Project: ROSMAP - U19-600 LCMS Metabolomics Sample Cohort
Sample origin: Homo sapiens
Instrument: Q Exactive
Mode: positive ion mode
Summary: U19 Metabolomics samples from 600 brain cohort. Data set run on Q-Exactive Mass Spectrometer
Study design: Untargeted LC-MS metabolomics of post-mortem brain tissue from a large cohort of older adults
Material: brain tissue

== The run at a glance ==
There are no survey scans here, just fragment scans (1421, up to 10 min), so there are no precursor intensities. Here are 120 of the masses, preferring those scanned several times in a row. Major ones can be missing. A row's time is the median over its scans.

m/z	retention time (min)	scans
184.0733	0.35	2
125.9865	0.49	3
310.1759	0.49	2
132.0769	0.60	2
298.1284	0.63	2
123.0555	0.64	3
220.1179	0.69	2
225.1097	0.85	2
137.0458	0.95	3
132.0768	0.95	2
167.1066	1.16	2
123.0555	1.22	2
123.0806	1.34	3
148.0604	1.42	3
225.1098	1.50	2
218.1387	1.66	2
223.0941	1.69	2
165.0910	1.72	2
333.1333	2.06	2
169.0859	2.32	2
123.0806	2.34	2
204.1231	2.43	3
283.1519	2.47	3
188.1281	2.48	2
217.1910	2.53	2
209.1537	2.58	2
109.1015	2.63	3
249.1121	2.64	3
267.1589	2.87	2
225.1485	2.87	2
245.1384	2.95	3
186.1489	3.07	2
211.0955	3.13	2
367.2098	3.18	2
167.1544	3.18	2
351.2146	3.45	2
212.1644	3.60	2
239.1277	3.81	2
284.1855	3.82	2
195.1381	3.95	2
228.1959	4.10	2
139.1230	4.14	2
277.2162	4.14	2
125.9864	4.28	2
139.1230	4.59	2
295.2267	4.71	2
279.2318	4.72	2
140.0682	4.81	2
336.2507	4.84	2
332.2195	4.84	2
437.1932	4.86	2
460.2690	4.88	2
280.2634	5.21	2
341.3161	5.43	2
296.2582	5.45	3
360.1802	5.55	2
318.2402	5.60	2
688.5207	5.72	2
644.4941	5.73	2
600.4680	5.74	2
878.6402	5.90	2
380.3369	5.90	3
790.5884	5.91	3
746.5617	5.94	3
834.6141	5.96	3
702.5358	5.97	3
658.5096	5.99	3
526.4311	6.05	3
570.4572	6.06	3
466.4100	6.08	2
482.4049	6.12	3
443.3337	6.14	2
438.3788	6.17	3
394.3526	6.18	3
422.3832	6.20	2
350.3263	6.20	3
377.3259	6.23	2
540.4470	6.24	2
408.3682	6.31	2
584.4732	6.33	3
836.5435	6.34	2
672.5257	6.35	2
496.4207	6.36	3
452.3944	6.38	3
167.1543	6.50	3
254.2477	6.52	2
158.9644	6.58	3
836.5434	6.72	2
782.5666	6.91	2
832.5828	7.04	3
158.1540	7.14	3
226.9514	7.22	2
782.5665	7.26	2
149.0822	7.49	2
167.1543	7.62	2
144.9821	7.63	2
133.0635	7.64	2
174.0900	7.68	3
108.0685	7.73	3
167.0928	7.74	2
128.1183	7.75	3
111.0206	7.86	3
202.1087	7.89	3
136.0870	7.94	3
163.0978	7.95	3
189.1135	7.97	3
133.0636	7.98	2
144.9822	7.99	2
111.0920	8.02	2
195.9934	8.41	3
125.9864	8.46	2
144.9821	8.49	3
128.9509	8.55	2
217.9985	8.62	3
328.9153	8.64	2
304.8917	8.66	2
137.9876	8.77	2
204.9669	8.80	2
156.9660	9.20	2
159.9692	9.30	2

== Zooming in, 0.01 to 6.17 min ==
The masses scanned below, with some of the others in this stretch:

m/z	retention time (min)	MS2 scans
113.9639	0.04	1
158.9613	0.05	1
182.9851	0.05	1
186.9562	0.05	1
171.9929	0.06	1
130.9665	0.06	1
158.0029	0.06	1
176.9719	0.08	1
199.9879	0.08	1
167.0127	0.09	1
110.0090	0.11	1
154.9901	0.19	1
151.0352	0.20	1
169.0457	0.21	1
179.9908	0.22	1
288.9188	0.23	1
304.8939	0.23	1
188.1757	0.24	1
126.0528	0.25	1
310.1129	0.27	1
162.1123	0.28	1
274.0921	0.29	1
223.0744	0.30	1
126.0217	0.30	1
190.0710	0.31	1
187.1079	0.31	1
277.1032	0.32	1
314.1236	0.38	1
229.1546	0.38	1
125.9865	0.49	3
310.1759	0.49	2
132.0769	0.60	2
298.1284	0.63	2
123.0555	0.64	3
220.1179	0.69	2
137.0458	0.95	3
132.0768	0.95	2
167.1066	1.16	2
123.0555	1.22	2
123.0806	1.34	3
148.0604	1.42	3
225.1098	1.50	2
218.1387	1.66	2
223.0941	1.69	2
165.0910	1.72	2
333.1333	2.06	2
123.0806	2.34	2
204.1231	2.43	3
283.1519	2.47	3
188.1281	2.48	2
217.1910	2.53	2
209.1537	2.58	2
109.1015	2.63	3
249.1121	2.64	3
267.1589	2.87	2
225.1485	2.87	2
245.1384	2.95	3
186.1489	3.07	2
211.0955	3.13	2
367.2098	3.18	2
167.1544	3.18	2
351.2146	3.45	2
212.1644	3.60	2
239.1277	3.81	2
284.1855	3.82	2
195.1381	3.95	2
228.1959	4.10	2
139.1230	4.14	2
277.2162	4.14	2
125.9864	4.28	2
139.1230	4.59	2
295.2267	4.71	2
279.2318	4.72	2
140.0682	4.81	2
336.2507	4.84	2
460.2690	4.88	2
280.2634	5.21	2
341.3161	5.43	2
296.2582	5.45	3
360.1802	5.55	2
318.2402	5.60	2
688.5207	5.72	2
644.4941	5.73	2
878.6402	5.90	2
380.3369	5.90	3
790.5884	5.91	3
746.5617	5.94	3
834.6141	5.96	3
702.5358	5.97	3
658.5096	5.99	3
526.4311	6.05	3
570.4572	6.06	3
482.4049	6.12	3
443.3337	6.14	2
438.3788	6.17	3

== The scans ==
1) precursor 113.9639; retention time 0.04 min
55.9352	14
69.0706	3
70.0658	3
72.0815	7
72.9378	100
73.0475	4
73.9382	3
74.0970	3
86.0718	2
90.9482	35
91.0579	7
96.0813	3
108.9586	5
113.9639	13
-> Probably not a sample metabolite as such: iron adduct ion, FeC2H4NO+.

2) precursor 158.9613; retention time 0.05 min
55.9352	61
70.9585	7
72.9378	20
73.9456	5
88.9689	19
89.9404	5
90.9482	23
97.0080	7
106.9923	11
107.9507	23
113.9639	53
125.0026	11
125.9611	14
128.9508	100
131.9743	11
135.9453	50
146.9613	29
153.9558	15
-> Reads as salt cluster ion.

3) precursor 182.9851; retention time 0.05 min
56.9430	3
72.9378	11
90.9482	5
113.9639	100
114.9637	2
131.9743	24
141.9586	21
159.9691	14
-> Reads as inorganic or metal-containing ion.

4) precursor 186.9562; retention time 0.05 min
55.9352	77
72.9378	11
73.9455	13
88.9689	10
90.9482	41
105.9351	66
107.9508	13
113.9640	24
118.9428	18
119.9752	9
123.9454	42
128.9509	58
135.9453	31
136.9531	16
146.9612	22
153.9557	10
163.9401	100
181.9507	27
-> Reads as inorganic or metal-containing ion.

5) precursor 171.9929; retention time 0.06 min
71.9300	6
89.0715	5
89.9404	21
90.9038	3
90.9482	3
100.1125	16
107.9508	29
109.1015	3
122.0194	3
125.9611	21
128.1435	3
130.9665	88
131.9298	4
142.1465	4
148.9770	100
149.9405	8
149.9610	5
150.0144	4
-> Reads as inorganic or metal-containing ion.

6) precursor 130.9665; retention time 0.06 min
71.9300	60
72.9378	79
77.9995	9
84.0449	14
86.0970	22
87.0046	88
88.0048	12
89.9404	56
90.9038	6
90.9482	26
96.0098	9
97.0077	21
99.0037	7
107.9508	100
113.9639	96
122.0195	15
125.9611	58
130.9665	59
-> Probably not a sample metabolite as such: iron adduct ion, FeC2H5NO2+.

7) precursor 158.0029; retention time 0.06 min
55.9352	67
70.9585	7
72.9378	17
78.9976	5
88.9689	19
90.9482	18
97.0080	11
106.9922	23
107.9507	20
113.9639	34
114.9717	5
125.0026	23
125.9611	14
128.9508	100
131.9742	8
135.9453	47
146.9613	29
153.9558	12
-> Reads as inorganic or metal-containing ion.

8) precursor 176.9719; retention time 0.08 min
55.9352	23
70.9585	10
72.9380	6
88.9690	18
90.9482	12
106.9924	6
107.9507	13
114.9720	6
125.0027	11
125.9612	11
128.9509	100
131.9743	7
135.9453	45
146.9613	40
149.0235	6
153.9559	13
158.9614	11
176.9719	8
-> Reads as inorganic or metal-containing ion.

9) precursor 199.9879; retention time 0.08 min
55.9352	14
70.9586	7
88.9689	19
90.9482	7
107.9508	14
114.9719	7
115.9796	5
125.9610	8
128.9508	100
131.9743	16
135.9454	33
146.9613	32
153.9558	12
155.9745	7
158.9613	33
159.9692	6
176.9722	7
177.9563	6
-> Reads as inorganic or metal-containing ion.

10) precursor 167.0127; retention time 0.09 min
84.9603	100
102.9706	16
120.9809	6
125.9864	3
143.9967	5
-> Reads as inorganic or metal-containing ion.

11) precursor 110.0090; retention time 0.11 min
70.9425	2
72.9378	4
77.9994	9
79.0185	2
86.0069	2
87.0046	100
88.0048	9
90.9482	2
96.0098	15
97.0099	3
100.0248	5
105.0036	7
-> Probably not a sample metabolite as such: magnesium adduct ion, MgC3H4NO2+.

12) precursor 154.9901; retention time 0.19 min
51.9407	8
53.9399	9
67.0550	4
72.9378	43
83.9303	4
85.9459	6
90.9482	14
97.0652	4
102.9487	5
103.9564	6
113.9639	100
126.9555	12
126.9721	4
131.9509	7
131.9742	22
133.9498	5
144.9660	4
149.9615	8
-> Reads as inorganic or metal-containing ion.

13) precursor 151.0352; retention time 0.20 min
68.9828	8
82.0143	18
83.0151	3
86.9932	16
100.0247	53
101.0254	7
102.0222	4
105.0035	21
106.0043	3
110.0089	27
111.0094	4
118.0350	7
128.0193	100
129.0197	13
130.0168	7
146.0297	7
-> Probably not a sample metabolite as such: magnesium adduct ion, MgC5H7N2O2+.

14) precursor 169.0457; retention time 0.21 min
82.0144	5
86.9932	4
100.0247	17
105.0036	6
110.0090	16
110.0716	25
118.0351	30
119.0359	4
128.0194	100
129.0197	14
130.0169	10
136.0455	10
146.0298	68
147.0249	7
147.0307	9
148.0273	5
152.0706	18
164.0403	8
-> Probably not a sample metabolite as such: magnesium adduct ion, MgC5H9N2O3+. A better scan would help confirm this.

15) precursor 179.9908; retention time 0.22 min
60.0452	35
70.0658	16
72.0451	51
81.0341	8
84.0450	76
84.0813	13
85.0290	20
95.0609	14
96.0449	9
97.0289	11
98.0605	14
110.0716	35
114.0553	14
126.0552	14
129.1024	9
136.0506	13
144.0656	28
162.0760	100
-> Reads as inorganic or metal-containing ion. A better scan would help confirm this.

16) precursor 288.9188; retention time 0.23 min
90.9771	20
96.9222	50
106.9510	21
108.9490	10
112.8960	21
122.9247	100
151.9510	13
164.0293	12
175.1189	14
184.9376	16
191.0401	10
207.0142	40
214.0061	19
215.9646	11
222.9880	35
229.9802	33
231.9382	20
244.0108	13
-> Reads as inorganic or metal-containing ion.

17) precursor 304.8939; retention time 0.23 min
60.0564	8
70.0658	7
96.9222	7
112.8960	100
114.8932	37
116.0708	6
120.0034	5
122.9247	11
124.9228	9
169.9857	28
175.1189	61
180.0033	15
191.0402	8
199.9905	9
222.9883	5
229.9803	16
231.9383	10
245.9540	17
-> Reads as inorganic or metal-containing ion. A better scan would help confirm this.

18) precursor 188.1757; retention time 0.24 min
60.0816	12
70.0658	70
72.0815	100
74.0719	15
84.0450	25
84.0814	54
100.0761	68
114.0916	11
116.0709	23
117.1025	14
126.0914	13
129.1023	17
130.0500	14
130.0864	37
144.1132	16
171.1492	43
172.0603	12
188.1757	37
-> Losses from the precursor: NH3 to 171.1492, C3H9N to 129.1023. Assigned ions: 72.0815 C4H10N+, 70.0658 C4H8N+. [M+H]+ of C9H21N3O, probably N1-Acetylspermidine, CC(=O)NCCCNCCCCN. Likely class: Carboximidic acids and derivatives.
Candidates for C9H21N3O [M+H]+, with the chance of each: N1-Acetylspermidine, CC(=O)NCCCNCCCCN (0.75); N8-Acetylspermidine, CC(=O)NCCCCNCCCN (0.03); none of these (0.22)

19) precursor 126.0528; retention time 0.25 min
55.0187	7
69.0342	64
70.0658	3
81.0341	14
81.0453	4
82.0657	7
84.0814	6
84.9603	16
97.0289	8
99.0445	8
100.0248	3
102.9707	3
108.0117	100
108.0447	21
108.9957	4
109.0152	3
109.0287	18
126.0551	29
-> Best ion formula, uncertain: C4H9NNaO2+. Another ion of the same compound would help confirm this.

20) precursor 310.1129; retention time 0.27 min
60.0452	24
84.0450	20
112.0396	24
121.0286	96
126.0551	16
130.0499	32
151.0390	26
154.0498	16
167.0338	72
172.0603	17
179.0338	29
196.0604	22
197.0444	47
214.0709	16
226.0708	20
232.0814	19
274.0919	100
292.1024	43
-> Losses: H4O2 (two waters) to 274.0919. N-acetylneuraminate, C11H19NO9, [M+H]+, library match (level 2). SMILES CC(=O)NC1C(O)CC(O)(C(=O)O)OC1C(O)C(O)CO Alternative with the same formula: Aceneuramic acid (CC(=O)NC(C(O)CC(=O)C(=O)O)C(O)C(O)C(O)CO). (Organic oxygen compounds / Organooxygen compounds)

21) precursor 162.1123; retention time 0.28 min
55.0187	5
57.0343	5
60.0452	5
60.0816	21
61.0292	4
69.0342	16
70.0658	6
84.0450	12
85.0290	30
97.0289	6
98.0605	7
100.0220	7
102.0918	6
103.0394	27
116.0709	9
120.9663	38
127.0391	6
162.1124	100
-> Losses from the precursor: C2H6O to 116.0709, C3H9N to 103.0394, C2H4O2 to 102.0918. Fragment formulas: 103.0394 C4H7O3+, 85.0290 C4H5O2+, 69.0342 C4H5O+, 60.0816 C3H10N+. Ion formula C7H16NO3+; adduct and structure open.

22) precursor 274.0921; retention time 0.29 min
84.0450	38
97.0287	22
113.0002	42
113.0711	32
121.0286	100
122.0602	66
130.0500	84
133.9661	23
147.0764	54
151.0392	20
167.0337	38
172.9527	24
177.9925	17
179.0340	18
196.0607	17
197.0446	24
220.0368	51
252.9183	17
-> Elutes with scan 20, and the two masses fit one molecule, C11H19NO9, as [M+H]+ there and [M+H-2H2O]+ here. That would make the ion C11H16NO7+.

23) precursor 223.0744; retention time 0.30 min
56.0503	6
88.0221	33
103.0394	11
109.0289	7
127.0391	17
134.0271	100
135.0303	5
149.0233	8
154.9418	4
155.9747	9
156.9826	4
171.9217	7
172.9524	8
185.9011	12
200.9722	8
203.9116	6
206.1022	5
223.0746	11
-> Fragments: 134.0271 C4H8NO2S+, 88.0221 C3H6NS+. [M+H]+ of C7H14N2O4S, probably Cystathionine, NC(CCSCC(N)C(=O)O)C(=O)O. Likely class: Carboxylic acids and derivatives.
Candidates for C7H14N2O4S [M+H]+, with the chance of each: Cystathionine, NC(CCSCC(N)C(=O)O)C(=O)O (0.82); none of these (0.18)

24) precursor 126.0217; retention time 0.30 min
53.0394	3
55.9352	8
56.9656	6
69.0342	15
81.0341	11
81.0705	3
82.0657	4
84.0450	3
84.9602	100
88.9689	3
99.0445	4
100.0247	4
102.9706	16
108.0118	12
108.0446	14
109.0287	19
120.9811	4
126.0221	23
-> Losses from the precursor: H2O to 108.0118. Ion formula C2H8NO3S+; adduct and structure open. Some main peaks are unassigned, so the spectrum may be mixed.

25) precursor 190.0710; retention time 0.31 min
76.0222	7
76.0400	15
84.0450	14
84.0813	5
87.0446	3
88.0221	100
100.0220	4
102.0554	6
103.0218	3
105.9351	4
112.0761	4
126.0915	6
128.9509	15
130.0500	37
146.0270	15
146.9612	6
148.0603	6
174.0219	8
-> Losses from the precursor: C2H4O2 to 130.0500. Assigned ions: 148.0603 C5H10NO4+, 130.0500 C5H8NO3+, 84.0450 C4H6NO+, 76.0400 C2H6NO2+. Ion C7H12NO5+, likely [M+H]+ of C7H11NO5; structure open. Some main peaks are unassigned, so the spectrum may be mixed.

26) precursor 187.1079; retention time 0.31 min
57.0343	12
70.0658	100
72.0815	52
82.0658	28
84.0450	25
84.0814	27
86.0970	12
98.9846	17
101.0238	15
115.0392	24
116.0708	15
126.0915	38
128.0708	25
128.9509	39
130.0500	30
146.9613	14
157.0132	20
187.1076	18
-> Assigned ions: 126.0915 C7H12NO+, 72.0815 C4H10N+, 70.0658 C4H8N+. Ion C8H15N2O3+, likely [M+H]+ of C8H14N2O3; structure open.

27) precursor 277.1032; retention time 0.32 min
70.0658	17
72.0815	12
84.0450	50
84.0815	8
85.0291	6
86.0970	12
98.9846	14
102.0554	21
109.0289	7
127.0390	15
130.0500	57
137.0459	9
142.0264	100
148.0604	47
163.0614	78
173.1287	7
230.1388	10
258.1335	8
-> Losses from the precursor: C5H7NO3 to 148.0604. Assigned ions: 163.0614 C6H11O5+, 148.0604 C5H10NO4+, 130.0500 C5H8NO3+, 102.0554 C4H8NO2+, 84.0450 C4H6NO+, 70.0658 C4H8N+. Tentatively .gamma.-Glutamyl-L-glutamic Acid, NC(CCC(=O)NC(CCC(=O)O)C(=O)O)C(=O)O (C10H16N2O7, [M+H]+). Likely class: Carboxylic acids and derivatives.
Candidates for C10H16N2O7 [M+H]+, with the chance of each: .gamma.-Glutamyl-L-glutamic Acid, NC(CCC(=O)NC(CCC(=O)O)C(=O)O)C(=O)O (0.58); Glu-glu, NC(CCC(=O)O)C(=O)NC(CCC(=O)O)C(=O)O (0.11); 2-[(4-amino-1-carboxy-4-oxobutyl)amino]pentanedioic acid, NC(=O)CCC(NC(CCC(=O)O)C(=O)O)C(=O)O (0.03); none of these (0.28)

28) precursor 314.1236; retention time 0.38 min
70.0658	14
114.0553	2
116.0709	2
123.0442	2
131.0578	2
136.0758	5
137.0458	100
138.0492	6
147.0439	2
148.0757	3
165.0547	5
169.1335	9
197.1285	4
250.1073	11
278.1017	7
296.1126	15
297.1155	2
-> Losses from the precursor: CH2O2 + H2O to 250.1073. Fragment formulas: 296.1126 C14H18NO6+, 250.1073 C13H16NO4+, 70.0658 C4H8N+. Ion C14H20NO7+, likely [M+H]+ of C14H19NO7; structure open.

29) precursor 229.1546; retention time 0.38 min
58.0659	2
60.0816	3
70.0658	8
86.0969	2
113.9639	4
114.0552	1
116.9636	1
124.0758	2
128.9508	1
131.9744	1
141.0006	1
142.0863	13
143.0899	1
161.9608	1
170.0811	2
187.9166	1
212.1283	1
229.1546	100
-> Losses from the precursor: C3H9N to 170.0811. Assigned ions: 142.0863 C7H12NO2+, 86.0969 C5H12N+, 70.0658 C4H8N+, 60.0816 C3H10N+. Tentatively Tmap, CC(C(=O)N1CCCC1C(=O)[O-])[N+](C)(C)C (C11H21N2O3, [M]+). Likely class: Carboxylic acids and derivatives.
Candidates for C11H20N2O3 [M]+, with the chance of each: Tmap, CC(C(=O)N1CCCC1C(=O)[O-])[N+](C)(C)C (0.66); none of these (0.34)

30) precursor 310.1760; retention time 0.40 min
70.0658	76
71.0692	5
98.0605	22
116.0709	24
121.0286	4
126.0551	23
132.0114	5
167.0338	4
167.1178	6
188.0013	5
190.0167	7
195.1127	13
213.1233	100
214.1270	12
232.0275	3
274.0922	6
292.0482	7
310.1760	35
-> Assigned ions: 213.1233 C10H17N2O3+, 70.0658 C4H8N+. [M+H]+ of C15H23N3O4; probably Pro-Pro-Pro, O=C(O)C1CCCN1C(=O)C1CCCN1C(=O)C1CCCN1 or a near isomer. Likely class: Polypeptides.

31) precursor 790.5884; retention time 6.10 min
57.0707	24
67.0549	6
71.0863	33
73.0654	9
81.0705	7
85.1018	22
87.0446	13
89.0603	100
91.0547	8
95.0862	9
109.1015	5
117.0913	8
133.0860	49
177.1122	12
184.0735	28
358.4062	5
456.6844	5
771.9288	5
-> Best ion formula, uncertain: C39H84NO14+. A better scan would help confirm this.
Candidates for C39H80O14 [M+NH4]+, with the chance of each: CCCCCCCCCCCCCOCCOCCOCCOCCOCCOCCOCCOCCOCCOCCOCCOCCOCCO (0.24); none of these (0.76)

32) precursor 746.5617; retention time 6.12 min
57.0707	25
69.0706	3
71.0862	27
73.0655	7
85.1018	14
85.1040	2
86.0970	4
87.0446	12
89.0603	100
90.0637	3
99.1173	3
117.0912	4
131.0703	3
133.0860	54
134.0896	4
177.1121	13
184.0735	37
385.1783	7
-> By mass alone: 133.0860 C6H13O3+, 89.0603 C4H9O2+, 87.0446 C4H7O2+, 85.1018 C6H13+. Possible markers: 133.0860 (polyethylene glycol unit), 89.0603 (polyethylene glycol unit).

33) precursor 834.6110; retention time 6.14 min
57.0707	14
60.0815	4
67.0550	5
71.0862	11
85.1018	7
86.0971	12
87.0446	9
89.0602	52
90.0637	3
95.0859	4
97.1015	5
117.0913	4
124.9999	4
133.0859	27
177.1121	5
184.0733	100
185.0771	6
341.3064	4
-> By mass alone: 133.0859 C6H13O3+, 89.0602 C4H9O2+, 87.0446 C4H7O2+, 86.0971 C5H12N+, 85.1018 C6H13+. Possible markers: 133.0859 (polyethylene glycol unit), 89.0602 (polyethylene glycol unit).

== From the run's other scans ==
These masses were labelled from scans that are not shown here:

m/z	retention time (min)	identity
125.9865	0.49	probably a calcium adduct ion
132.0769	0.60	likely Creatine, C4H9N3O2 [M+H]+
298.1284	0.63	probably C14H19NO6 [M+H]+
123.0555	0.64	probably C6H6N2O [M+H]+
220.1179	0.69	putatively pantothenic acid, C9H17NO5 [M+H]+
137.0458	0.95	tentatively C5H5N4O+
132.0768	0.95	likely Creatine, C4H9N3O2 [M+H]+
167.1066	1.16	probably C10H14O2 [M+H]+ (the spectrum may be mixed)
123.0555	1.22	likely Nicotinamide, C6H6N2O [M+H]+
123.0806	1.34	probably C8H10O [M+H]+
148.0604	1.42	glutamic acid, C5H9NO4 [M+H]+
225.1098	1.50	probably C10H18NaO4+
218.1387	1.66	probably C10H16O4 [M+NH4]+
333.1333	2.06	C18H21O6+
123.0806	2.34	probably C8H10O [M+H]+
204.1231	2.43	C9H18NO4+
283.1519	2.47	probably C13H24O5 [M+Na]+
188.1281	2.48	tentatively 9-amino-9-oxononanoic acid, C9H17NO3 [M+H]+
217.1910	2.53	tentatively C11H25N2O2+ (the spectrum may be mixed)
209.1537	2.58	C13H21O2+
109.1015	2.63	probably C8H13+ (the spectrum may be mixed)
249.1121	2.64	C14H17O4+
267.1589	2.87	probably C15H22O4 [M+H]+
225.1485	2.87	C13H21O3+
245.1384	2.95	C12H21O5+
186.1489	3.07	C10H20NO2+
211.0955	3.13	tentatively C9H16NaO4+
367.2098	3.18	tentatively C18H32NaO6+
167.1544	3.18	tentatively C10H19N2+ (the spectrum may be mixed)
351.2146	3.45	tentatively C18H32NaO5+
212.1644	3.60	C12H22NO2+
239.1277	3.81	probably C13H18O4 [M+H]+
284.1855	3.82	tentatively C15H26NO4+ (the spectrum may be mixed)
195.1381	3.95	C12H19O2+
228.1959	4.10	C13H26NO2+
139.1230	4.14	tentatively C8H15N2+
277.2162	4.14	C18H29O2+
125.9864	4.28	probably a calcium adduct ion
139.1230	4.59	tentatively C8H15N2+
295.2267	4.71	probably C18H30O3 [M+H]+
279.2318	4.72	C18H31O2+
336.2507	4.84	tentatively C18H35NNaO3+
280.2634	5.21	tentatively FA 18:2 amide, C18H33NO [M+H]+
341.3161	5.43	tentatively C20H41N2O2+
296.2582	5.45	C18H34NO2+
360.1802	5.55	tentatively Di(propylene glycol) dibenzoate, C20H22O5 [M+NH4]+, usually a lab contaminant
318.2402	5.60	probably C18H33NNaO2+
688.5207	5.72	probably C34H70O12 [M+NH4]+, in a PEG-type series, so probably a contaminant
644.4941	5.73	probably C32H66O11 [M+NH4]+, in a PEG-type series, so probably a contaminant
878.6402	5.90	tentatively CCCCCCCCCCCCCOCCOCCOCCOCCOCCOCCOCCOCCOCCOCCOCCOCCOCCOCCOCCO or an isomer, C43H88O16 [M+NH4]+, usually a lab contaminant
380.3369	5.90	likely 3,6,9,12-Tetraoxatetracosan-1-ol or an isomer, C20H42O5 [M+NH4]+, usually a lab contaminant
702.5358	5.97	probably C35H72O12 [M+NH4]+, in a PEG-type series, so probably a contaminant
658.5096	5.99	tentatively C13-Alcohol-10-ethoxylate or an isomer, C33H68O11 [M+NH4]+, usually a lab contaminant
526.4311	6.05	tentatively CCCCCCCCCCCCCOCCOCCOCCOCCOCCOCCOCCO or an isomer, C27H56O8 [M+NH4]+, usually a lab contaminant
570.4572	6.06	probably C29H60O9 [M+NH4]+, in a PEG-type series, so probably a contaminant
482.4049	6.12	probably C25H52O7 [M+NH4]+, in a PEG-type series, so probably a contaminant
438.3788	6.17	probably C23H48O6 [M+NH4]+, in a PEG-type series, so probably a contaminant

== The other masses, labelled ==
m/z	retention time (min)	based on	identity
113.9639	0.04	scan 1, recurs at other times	probably an iron adduct ion (perhaps background, or a peak's tail)
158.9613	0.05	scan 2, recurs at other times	probably a salt cluster ion (perhaps background, or a peak's tail)
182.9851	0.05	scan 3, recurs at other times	probably an inorganic or metal-containing ion (perhaps background, or a peak's tail)
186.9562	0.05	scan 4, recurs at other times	probably an inorganic or metal-containing ion (perhaps background, or a peak's tail)
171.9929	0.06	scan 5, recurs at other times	probably an inorganic or metal-containing ion (perhaps background, or a peak's tail)
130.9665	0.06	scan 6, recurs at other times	probably an iron adduct ion (perhaps background, or a peak's tail)
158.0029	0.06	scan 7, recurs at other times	probably an inorganic or metal-containing ion (perhaps background, or a peak's tail)
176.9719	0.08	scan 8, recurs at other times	probably an inorganic or metal-containing ion (perhaps background, or a peak's tail)
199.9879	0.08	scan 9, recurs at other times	probably an inorganic or metal-containing ion (perhaps background, or a peak's tail)
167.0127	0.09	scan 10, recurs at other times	probably an inorganic or metal-containing ion (perhaps background, or a peak's tail)
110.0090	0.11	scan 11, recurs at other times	probably a magnesium adduct ion (perhaps background, or a peak's tail)
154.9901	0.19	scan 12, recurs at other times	probably an inorganic or metal-containing ion (perhaps background, or a peak's tail)
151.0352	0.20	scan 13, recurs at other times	probably a magnesium adduct ion (perhaps background, or a peak's tail)
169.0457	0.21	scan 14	probably a magnesium adduct ion
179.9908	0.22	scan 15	probably an inorganic or metal-containing ion
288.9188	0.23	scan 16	probably an inorganic or metal-containing ion
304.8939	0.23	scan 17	probably an inorganic or metal-containing ion
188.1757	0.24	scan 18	likely N1-Acetylspermidine, C9H21N3O [M+H]+
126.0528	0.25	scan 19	tentatively C4H9NNaO2+
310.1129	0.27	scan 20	putatively N-acetylneuraminate or an isomer, C11H19NO9 [M+H]+
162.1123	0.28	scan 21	C7H16NO3+
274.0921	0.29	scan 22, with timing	probably [M+H-2H2O]+ of the molecule that gives 310.1129 (putatively N-acetylneuraminate or an isomer)
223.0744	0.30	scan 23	likely Cystathionine, C7H14N2O4S [M+H]+
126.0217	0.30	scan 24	probably C2H8NO3S+ (the spectrum may be mixed)
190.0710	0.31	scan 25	probably C7H11NO5 [M+H]+ (the spectrum may be mixed)
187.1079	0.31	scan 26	probably C8H14N2O3 [M+H]+
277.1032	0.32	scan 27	tentatively .gamma.-Glutamyl-L-glutamic Acid, C10H16N2O7 [M+H]+
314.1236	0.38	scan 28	probably C14H19NO7 [M+H]+
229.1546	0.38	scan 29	tentatively Tmap, C11H21N2O3 [M]+
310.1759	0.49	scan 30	likely Pro-Pro-Pro or an isomer, C15H23N3O4 [M+H]+
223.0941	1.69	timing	probably [M+Na]+ of the molecule that gives 218.1387 (C10H16O4)
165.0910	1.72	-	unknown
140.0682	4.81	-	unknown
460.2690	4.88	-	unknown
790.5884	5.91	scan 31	tentatively C39H84NO14+, in a PEG-type series, so probably a contaminant
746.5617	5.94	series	likely a PEG-type polymer or detergent, one of a series 44.026 Da apart in neutral mass
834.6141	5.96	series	likely a PEG-type polymer or detergent, one of a series 44.026 Da apart in neutral mass
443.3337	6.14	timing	probably [M+Na]+ of the molecule that gives 438.3788 (C23H48O6), in a PEG-type series, so probably a contaminant

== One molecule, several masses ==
- At 0.27 min, 2 masses probably come from one molecule, putatively N-acetylneuraminate or an isomer (C11H19NO9): 310.1129 [M+H]+ and 274.0921 [M+H-2H2O]+.
- At 1.66 min, 2 masses probably come from one molecule, C10H16O4: 218.1387 [M+NH4]+ and 223.0941 [M+Na]+.
- At 6.17 min, 2 masses probably come from one molecule, C23H48O6, in a PEG-type series, so probably a contaminant: 438.3788 [M+NH4]+ and 443.3337 [M+Na]+.